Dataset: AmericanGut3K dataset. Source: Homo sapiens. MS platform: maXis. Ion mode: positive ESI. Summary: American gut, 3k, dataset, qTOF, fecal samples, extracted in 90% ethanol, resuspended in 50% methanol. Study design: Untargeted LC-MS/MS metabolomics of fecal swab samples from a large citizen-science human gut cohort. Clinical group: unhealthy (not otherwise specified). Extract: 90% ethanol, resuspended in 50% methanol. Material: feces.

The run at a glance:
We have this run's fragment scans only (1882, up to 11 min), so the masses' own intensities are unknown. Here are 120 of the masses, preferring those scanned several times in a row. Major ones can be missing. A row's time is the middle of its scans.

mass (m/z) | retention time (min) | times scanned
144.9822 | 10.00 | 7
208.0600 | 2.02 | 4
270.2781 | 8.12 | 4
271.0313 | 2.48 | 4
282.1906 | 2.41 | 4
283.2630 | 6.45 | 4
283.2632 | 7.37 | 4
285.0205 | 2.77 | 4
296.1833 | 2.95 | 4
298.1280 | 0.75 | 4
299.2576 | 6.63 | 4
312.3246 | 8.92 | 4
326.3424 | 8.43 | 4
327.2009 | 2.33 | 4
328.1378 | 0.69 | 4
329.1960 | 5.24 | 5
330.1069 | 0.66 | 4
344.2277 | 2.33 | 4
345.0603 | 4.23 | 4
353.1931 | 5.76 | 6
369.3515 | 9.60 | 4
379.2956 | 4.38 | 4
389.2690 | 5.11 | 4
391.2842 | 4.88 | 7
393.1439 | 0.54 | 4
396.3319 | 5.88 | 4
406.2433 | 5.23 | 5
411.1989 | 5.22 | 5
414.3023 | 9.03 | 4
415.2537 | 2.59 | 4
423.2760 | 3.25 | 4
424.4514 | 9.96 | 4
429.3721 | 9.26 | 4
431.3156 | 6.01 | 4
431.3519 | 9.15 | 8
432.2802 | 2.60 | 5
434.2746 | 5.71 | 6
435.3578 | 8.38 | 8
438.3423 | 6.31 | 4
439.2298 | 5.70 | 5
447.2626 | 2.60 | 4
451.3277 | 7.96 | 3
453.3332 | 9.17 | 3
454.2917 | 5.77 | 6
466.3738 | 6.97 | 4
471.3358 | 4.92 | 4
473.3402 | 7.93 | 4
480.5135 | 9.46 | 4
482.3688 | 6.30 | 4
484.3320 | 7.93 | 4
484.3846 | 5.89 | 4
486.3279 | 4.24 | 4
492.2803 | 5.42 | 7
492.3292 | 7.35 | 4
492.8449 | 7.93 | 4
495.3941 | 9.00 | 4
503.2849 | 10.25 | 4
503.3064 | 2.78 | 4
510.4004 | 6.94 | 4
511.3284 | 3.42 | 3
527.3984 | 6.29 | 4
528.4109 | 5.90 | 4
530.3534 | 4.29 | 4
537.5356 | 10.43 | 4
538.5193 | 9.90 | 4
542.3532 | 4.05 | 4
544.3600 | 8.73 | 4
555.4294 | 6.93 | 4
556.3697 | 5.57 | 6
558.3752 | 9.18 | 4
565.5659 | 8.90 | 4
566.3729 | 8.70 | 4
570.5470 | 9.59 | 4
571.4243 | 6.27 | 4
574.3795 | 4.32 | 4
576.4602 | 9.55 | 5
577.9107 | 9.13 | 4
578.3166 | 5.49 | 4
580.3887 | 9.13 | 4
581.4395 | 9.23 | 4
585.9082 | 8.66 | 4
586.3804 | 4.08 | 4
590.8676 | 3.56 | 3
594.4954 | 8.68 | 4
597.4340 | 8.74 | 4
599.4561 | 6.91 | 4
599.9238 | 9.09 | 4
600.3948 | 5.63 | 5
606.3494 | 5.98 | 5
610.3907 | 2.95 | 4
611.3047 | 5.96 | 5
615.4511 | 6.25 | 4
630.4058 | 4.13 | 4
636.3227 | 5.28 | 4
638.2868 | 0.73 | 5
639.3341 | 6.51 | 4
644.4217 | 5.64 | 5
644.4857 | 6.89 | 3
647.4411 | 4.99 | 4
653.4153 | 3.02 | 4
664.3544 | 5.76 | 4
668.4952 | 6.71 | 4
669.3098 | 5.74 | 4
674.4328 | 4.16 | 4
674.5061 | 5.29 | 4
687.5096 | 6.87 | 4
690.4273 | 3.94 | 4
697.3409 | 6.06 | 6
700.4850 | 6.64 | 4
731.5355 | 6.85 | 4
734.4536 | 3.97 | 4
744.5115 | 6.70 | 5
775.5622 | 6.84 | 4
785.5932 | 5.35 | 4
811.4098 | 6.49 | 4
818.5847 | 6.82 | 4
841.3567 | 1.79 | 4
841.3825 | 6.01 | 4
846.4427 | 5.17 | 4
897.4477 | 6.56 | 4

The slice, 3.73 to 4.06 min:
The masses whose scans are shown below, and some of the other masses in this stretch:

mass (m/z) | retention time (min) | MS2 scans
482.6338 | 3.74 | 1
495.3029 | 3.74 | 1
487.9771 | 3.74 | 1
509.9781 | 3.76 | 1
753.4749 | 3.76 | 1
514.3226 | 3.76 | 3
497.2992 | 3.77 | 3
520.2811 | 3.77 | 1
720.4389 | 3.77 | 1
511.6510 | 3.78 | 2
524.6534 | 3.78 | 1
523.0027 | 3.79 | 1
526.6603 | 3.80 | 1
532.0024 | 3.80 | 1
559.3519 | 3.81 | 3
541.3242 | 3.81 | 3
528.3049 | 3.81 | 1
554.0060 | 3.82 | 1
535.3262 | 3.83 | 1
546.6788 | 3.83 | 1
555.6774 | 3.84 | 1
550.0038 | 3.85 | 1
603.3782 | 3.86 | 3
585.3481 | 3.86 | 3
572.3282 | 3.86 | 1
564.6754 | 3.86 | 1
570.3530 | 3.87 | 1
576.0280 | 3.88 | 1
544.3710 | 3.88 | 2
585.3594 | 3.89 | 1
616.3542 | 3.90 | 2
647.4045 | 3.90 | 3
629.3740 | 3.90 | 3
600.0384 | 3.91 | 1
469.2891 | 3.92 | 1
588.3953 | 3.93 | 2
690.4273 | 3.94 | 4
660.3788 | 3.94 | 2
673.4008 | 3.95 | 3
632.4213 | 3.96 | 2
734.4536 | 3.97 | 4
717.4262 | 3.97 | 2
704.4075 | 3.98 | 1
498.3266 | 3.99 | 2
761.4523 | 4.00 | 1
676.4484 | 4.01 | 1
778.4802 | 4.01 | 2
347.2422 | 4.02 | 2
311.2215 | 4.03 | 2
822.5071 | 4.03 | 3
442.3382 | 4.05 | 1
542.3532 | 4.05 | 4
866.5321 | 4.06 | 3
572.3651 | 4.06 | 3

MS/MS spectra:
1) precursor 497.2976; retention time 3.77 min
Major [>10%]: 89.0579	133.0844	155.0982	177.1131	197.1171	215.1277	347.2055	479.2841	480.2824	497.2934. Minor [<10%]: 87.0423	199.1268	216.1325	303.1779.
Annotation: Tentative composition C23H45O11+. A better scan would help confirm this. Estimated probability 0.73.
Candidates for C23H44O11 [M+H]+, with the chance of each: C#CCOCCOCCOCCOCCOCCOCCOCCOCCOCCOCCO 0.13; none of these 0.87
Fragment ions: 497.2934 precursor; 479.2841 C23H43O10+; 347.2055 C17H31O7+; 303.1779 C15H27O6+; 215.1277 C11H19O4+; 197.1171 C11H17O3+

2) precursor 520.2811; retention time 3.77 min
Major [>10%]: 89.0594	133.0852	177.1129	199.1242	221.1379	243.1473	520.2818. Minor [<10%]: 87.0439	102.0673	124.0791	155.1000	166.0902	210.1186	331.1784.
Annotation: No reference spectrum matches. No formula scored well. By mass alone: 89.0594 C4H9O2+, 87.0439 C4H7O2+. Often a marker: 89.0594 (polyethylene glycol unit); isomers are possible.

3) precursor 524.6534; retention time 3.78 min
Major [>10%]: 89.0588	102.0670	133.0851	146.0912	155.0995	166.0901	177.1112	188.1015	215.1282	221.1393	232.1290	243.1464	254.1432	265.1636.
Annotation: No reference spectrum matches. No formula scored well. By mass alone: 146.0912 C5H12N3O2+, 89.0588 C4H9O2+. Often a marker: 89.0588 (polyethylene glycol unit); isomers are possible.

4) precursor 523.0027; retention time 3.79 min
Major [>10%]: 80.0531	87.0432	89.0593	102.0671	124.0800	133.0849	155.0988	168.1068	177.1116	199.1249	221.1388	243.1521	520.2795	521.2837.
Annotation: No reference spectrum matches. No formula scored well. By mass alone: 89.0593 C4H9O2+, 87.0432 C4H7O2+. Often a marker: 89.0593 (polyethylene glycol unit); isomers are possible.

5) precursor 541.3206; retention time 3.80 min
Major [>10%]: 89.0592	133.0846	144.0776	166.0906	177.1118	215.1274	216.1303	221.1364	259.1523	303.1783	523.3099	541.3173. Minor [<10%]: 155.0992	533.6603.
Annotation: Tentative composition C25H49O12+. Estimated probability 0.71.
Candidates for C25H48O12 [M+H]+, with the chance of each: O=C(O)CCCCCCCC(=O)OCCOCCOCCOCCOCCOCCOCCOCCO (in silico) 0.17; none of these 0.83
Fragment ions: 541.3173 precursor; 523.3099 C25H47O11+; 303.1783 C15H27O6+; 259.1523 C13H23O5+; 221.1364 C10H21O5+; 215.1274 C11H19O4+; 133.0846 C6H13O3+; 89.0592 C4H9O2+

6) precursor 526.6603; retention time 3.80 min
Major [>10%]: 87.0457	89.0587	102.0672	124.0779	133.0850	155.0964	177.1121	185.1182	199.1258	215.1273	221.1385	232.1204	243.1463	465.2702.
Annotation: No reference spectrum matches. No formula scored well. By mass alone: 89.0587 C4H9O2+. Often a marker: 89.0587 (polyethylene glycol unit); isomers are possible.

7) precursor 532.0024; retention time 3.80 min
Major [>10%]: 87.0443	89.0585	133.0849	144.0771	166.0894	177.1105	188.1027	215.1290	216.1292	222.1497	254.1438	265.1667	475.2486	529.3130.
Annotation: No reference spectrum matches. No formula scored well. By mass alone: 89.0585 C4H9O2+, 87.0443 C4H7O2+. Often a marker: 89.0585 (polyethylene glycol unit); isomers are possible.

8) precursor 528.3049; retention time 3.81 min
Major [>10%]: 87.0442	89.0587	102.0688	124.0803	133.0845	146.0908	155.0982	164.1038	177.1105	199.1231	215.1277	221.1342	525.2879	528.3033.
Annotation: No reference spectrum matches. No formula scored well. By mass alone: 89.0587 C4H9O2+, 87.0442 C4H7O2+. Often a marker: 89.0587 (polyethylene glycol unit); isomers are possible.

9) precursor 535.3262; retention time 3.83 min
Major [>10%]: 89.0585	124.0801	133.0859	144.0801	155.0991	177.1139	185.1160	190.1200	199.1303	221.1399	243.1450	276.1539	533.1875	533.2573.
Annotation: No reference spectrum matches. No formula scored well. By mass alone: 144.0801 C10H10N+, 133.0859 C6H13O3+, 89.0585 C4H9O2+. Often a marker: 133.0859 (polyethylene glycol unit), 89.0585 (polyethylene glycol unit); isomers are possible.

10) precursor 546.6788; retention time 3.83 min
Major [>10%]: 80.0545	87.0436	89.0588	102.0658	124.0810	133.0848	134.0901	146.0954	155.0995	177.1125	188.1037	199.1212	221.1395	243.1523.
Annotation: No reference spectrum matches. No formula scored well. By mass alone: 146.0954 C10H12N+, 89.0588 C4H9O2+, 87.0436 C4H7O2+. Often a marker: 89.0588 (polyethylene glycol unit); isomers are possible.

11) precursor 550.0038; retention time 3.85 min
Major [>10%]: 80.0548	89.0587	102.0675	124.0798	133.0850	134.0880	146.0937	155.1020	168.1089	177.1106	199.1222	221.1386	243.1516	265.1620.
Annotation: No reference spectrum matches. No formula scored well. By mass alone: 89.0587 C4H9O2+. Often a marker: 89.0587 (polyethylene glycol unit); isomers are possible.

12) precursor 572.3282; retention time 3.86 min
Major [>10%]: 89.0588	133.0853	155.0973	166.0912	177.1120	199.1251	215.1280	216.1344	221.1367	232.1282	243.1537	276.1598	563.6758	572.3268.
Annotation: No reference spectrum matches. No formula scored well. By mass alone: 89.0588 C4H9O2+. Often a marker: 89.0588 (polyethylene glycol unit); isomers are possible.

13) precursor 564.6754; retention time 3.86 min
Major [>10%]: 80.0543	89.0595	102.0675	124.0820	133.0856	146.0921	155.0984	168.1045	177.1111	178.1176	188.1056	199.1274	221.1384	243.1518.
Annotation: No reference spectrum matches. No formula scored well. By mass alone: 89.0595 C4H9O2+. Often a marker: 89.0595 (polyethylene glycol unit); isomers are possible.

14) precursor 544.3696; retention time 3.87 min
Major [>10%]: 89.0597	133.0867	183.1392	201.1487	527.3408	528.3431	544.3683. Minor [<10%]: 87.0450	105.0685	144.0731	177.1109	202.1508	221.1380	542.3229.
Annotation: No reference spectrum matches. No formula scored well. Losses from the precursor: NH3 to 527.3408. By mass alone: 89.0597 C4H9O2+. Often a marker: 89.0597 (polyethylene glycol unit); isomers are possible.

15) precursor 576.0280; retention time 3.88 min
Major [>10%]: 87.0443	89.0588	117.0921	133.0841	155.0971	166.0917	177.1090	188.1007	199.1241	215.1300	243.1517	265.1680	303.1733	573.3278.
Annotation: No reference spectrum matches. No formula scored well. By mass alone: 89.0588 C4H9O2+, 87.0443 C4H7O2+. Often a marker: 89.0588 (polyethylene glycol unit); isomers are possible.

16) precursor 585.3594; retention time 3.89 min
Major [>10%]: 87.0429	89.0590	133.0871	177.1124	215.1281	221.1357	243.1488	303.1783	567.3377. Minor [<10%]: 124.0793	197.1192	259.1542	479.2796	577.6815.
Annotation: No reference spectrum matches. No formula scored well. By mass alone: 89.0590 C4H9O2+, 87.0429 C4H7O2+. Often a marker: 89.0590 (polyethylene glycol unit); isomers are possible.

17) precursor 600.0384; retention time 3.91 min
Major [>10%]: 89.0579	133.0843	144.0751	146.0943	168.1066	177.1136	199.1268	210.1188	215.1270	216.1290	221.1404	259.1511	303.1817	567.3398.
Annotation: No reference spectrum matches. No formula scored well.

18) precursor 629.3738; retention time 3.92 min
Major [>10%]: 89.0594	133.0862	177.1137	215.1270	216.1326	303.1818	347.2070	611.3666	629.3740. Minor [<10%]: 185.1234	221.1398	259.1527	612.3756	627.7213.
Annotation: Ion C29H57O14+, likely [M+H]+ of C29H56O14; structure open. A better scan would help confirm this. Estimated probability 0.71.
Candidates for C29H56O14 [M+H]+, with the chance of each: C#CCOCCOCCOCCOCCOCCOCCOCCOCCOCCOCCOCCOCCOCCO 0.35; none of these 0.65
Fragment ions: 629.3740 precursor; 347.2070 C17H31O7+; 259.1527 C13H23O5+; 215.1270 C11H19O4+; 133.0862 C6H13O3+; 89.0594 C4H9O2+

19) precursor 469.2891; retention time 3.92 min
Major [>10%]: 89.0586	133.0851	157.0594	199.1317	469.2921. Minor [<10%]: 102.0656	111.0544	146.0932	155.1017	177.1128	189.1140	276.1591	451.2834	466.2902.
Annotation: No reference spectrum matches. No formula scored well. By mass alone: 111.0544 C5H7N2O+, 102.0656 C3H8N3O+, 89.0586 C4H9O2+. Often a marker: 89.0586 (polyethylene glycol unit); isomers are possible.

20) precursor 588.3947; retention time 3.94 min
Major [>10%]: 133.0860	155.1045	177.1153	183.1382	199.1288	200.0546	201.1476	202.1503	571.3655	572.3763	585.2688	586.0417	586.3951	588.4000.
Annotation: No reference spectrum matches. No formula scored well. Losses from the precursor: NH3 to 571.3655. By mass alone: 133.0860 C6H13O3+. Often a marker: 133.0860 (polyethylene glycol unit); isomers are possible.

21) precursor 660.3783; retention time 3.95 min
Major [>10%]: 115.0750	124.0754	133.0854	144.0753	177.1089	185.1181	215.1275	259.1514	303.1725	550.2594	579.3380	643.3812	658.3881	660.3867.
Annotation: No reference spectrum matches. No formula scored well.

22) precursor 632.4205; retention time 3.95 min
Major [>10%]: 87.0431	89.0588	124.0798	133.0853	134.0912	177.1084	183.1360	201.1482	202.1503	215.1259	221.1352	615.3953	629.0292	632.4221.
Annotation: Tentative composition C29H62NO13+. Estimated probability 0.58.
Fragment ions: 632.4221 precursor; 615.3953 C29H59O13+; 215.1259 C11H19O4+; 201.1482 C11H21O3+; 133.0853 C6H13O3+; 89.0588 C4H9O2+; 87.0431 C4H7O2+

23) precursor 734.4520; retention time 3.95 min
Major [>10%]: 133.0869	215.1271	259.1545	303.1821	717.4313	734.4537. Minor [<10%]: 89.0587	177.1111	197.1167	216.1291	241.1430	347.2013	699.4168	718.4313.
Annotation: Ion C33H68NO16+, likely [M+NH4]+ of C33H64O16; structure open. Estimated probability 0.84.
Fragment ions: 734.4537 precursor; 699.4168 C33H63O15+; 347.2013 C24H27O2+; 303.1821 C18H25NO3+•; 259.1545 C13H23O5+; 241.1430 C13H21O4+; 215.1271 C11H19O4+; 197.1167 C11H17O3+; 89.0587 C4H9O2+

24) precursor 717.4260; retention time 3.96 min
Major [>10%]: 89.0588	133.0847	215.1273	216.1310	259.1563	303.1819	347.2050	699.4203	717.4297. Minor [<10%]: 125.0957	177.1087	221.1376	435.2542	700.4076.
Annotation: Elutes with scan 23, and together they fit one molecule, C33H64O16, as [M+NH4]+ there and [M+H]+ here. So this ion is probably C33H65O16+.
Candidates for C33H64O16 [M+H]+, with the chance of each: O=C(O)CCCCCCCC(=O)OCCOCCOCCOCCOCCOCCOCCOCCOCCOCCOCCOCCO (in silico) 0.07; O=C(CCCCCCCC(=O)OCCOCCOCCOCCOCCOCCO)OCCOCCOCCOCCOCCOCCO (in silico) 0.03; none of these 0.90
Fragment ions: 717.4297 precursor; 347.2050 C17H31O7+; 221.1376 C10H21O5+; 215.1273 C11H19O4+; 133.0847 C6H13O3+; 89.0588 C4H9O2+

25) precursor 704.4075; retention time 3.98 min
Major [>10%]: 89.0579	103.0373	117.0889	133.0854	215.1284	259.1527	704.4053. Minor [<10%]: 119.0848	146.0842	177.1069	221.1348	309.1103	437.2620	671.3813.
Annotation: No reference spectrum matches. No formula scored well. By mass alone: 119.0848 C9H11+.

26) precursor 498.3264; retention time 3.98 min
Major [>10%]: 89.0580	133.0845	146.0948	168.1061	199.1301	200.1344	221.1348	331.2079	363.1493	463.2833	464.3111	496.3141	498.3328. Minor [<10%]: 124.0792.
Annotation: Tentative composition C23H48NO10+. A better scan would help confirm this. Much of the strong signal is not assigned to this ion.

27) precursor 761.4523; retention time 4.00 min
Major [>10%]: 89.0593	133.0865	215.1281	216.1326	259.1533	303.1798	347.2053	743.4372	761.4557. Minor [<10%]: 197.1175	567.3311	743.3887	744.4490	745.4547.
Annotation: Ion C35H69O17+, likely [M+H]+ of C35H68O17; structure open. A better scan would help confirm this. Estimated probability 0.86.
Candidates for C35H68O17 [M+H]+, with the chance of each: O=C(O)CCCCCCCC(=O)OCCOCCOCCOCCOCCOCCOCCOCCOCCOCCOCCOCCOCCO (in silico) 0.15; none of these 0.85
Fragment ions: 761.4557 precursor; 743.4372 C35H67O16+; 347.2053 C17H31O7+; 303.1798 C15H27O6+; 259.1533 C13H23O5+; 215.1281 C11H19O4+; 197.1175 C11H17O3+; 133.0865 C6H13O3+; 89.0593 C4H9O2+

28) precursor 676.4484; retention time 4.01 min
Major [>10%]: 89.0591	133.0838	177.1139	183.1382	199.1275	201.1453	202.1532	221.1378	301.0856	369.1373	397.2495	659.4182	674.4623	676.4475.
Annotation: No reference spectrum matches. No formula scored well. Losses from the precursor: NH3 to 659.4182. By mass alone: 89.0591 C4H9O2+. Often a marker: 89.0591 (polyethylene glycol unit); isomers are possible.

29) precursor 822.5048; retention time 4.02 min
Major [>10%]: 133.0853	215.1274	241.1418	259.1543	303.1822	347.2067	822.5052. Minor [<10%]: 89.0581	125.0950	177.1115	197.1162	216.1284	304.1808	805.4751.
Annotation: Ion C37H76NO18+, likely [M+NH4]+ of C37H72O18; structure open. Estimated probability 0.89.
Candidates for C37H72O18 [M+NH4]+, with the chance of each: O=C(O)CCCCCCCC(=O)OCCOCCOCCOCCOCCOCCOCCOCCOCCOCCOCCOCCOCCOCCO (in silico) 0.19; none of these 0.81
Fragment ions: 822.5052 precursor; 805.4751 C37H73O18+; 347.2067 C17H31O7+; 303.1822 C18H25NO3+•; 259.1543 C13H23O5+; 241.1418 C13H21O4+; 215.1274 C11H19O4+; 197.1162 C11H17O3+; 133.0853 C6H13O3+; 125.0950 C8H13O+

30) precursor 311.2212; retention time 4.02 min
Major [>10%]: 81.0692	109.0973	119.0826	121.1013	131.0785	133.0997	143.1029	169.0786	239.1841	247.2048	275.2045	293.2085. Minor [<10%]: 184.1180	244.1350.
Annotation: Ion C18H31O4+, likely [M+H]+ of C18H30O4; structure open.

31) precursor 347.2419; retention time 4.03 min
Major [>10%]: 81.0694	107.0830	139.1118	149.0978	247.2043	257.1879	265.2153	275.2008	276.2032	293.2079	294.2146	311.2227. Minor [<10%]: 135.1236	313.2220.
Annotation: Ion C18H35O6+, likely [M+H]+ of C18H34O6; structure open. A better scan would help confirm this. Estimated probability 0.77.
Candidates for C18H34O6 [M+H]+, with the chance of each: Phloionic acid, O=C(O)CCCCCCCC(O)C(O)CCCCCCCC(=O)O 0.32; none of these 0.68
Fragment ions: 311.2227 C18H31O4+; 275.2008 C18H27O2+; 265.2153 C17H29O2+; 257.1879 C18H25O+; 247.2043 C17H27O+; 139.1118 C9H15O+; 81.0694 C6H9+

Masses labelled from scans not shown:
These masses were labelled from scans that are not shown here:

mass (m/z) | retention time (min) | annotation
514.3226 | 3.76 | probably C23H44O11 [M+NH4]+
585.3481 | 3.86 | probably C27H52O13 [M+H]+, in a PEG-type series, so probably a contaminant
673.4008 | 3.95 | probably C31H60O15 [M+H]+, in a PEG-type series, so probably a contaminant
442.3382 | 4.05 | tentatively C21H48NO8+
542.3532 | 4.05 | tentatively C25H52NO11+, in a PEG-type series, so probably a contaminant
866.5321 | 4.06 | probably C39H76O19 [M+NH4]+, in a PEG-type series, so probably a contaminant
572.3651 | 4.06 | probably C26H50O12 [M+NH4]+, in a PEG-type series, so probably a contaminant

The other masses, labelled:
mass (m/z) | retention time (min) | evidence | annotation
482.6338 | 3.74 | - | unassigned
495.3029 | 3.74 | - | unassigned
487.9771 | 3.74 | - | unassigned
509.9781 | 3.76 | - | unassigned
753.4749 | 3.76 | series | likely an ethoxylated polymer, one of a series 44.026 Da apart in neutral mass
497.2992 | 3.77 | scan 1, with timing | probably [M+H]+ of the molecule that gives 514.3226 (C23H44O11)
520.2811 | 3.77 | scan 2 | unassigned
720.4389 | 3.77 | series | likely an ethoxylated polymer, one of a series 44.026 Da apart in neutral mass
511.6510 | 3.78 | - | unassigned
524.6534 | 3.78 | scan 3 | unassigned
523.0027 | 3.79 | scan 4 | unassigned
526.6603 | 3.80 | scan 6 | unassigned
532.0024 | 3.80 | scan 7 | unassigned
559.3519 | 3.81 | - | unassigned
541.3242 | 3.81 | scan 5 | tentatively C25H49O12+, in a PEG-type series, so probably a contaminant
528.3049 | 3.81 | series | likely an ethoxylated polymer, one of a series 44.026 Da apart in neutral mass
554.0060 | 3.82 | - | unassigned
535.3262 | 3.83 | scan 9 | unassigned
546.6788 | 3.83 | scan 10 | unassigned
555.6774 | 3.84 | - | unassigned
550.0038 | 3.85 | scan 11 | unassigned
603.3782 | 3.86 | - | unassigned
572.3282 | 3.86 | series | likely an ethoxylated polymer, one of a series 44.026 Da apart in neutral mass
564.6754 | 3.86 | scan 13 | unassigned
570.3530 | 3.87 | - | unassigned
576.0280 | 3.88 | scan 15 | unassigned
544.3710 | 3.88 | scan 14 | unassigned
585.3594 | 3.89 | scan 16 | unassigned
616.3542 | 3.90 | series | likely an ethoxylated polymer, one of a series 44.026 Da apart in neutral mass
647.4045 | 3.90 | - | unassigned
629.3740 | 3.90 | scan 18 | probably C29H56O14 [M+H]+, in a PEG-type series, so probably a contaminant
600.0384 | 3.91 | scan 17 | unassigned
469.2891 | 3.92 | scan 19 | unassigned
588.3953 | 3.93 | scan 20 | unassigned
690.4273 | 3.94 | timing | probably [M+NH4]+ of the molecule that gives 673.4008 (C31H60O15), in a PEG-type series, so probably a contaminant
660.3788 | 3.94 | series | likely an ethoxylated polymer, one of a series 44.026 Da apart in neutral mass
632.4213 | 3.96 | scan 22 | tentatively C29H62NO13+
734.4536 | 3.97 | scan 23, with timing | probably [M+NH4]+ of the molecule that gives 717.4262 (C33H64O16), in a PEG-type series, so probably a contaminant
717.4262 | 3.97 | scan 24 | probably C33H64O16 [M+H]+, in a PEG-type series, so probably a contaminant
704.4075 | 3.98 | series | likely an ethoxylated polymer, one of a series 44.026 Da apart in neutral mass
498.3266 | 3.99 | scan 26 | tentatively C23H48NO10+ (the spectrum may be mixed), in a PEG-type series, so probably a contaminant
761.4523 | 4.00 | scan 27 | probably C35H68O17 [M+H]+, in a PEG-type series, so probably a contaminant
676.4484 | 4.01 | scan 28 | unassigned
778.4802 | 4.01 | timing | probably [M+NH4]+ of the molecule that gives 761.4523 (C35H68O17), in a PEG-type series, so probably a contaminant
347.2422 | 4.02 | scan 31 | probably C18H34O6 [M+H]+
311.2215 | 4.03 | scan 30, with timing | probably [M+H-2H2O]+ of the molecule that gives 347.2422 (C18H34O6)
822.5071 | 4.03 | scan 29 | probably C37H72O18 [M+NH4]+, in a PEG-type series, so probably a contaminant

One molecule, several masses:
- At 3.76 min, 2 masses probably come from one molecule, C23H44O11: 514.3226 [M+NH4]+ and 497.2992 [M+H]+.
- At 3.95 min, 2 masses probably come from one molecule, C31H60O15, in a PEG-type series, so probably a contaminant: 673.4008 [M+H]+ and 690.4273 [M+NH4]+.
- At 3.97 min, 2 masses probably come from one molecule, C33H64O16, in a PEG-type series, so probably a contaminant: 717.4262 [M+H]+ and 734.4536 [M+NH4]+.
- At 4.00 min, 2 masses probably come from one molecule, C35H68O17, in a PEG-type series, so probably a contaminant: 761.4523 [M+H]+ and 778.4802 [M+NH4]+.
- At 4.02 min, 2 masses probably come from one molecule, C18H34O6: 347.2422 [M+H]+ and 311.2215 [M+H-2H2O]+.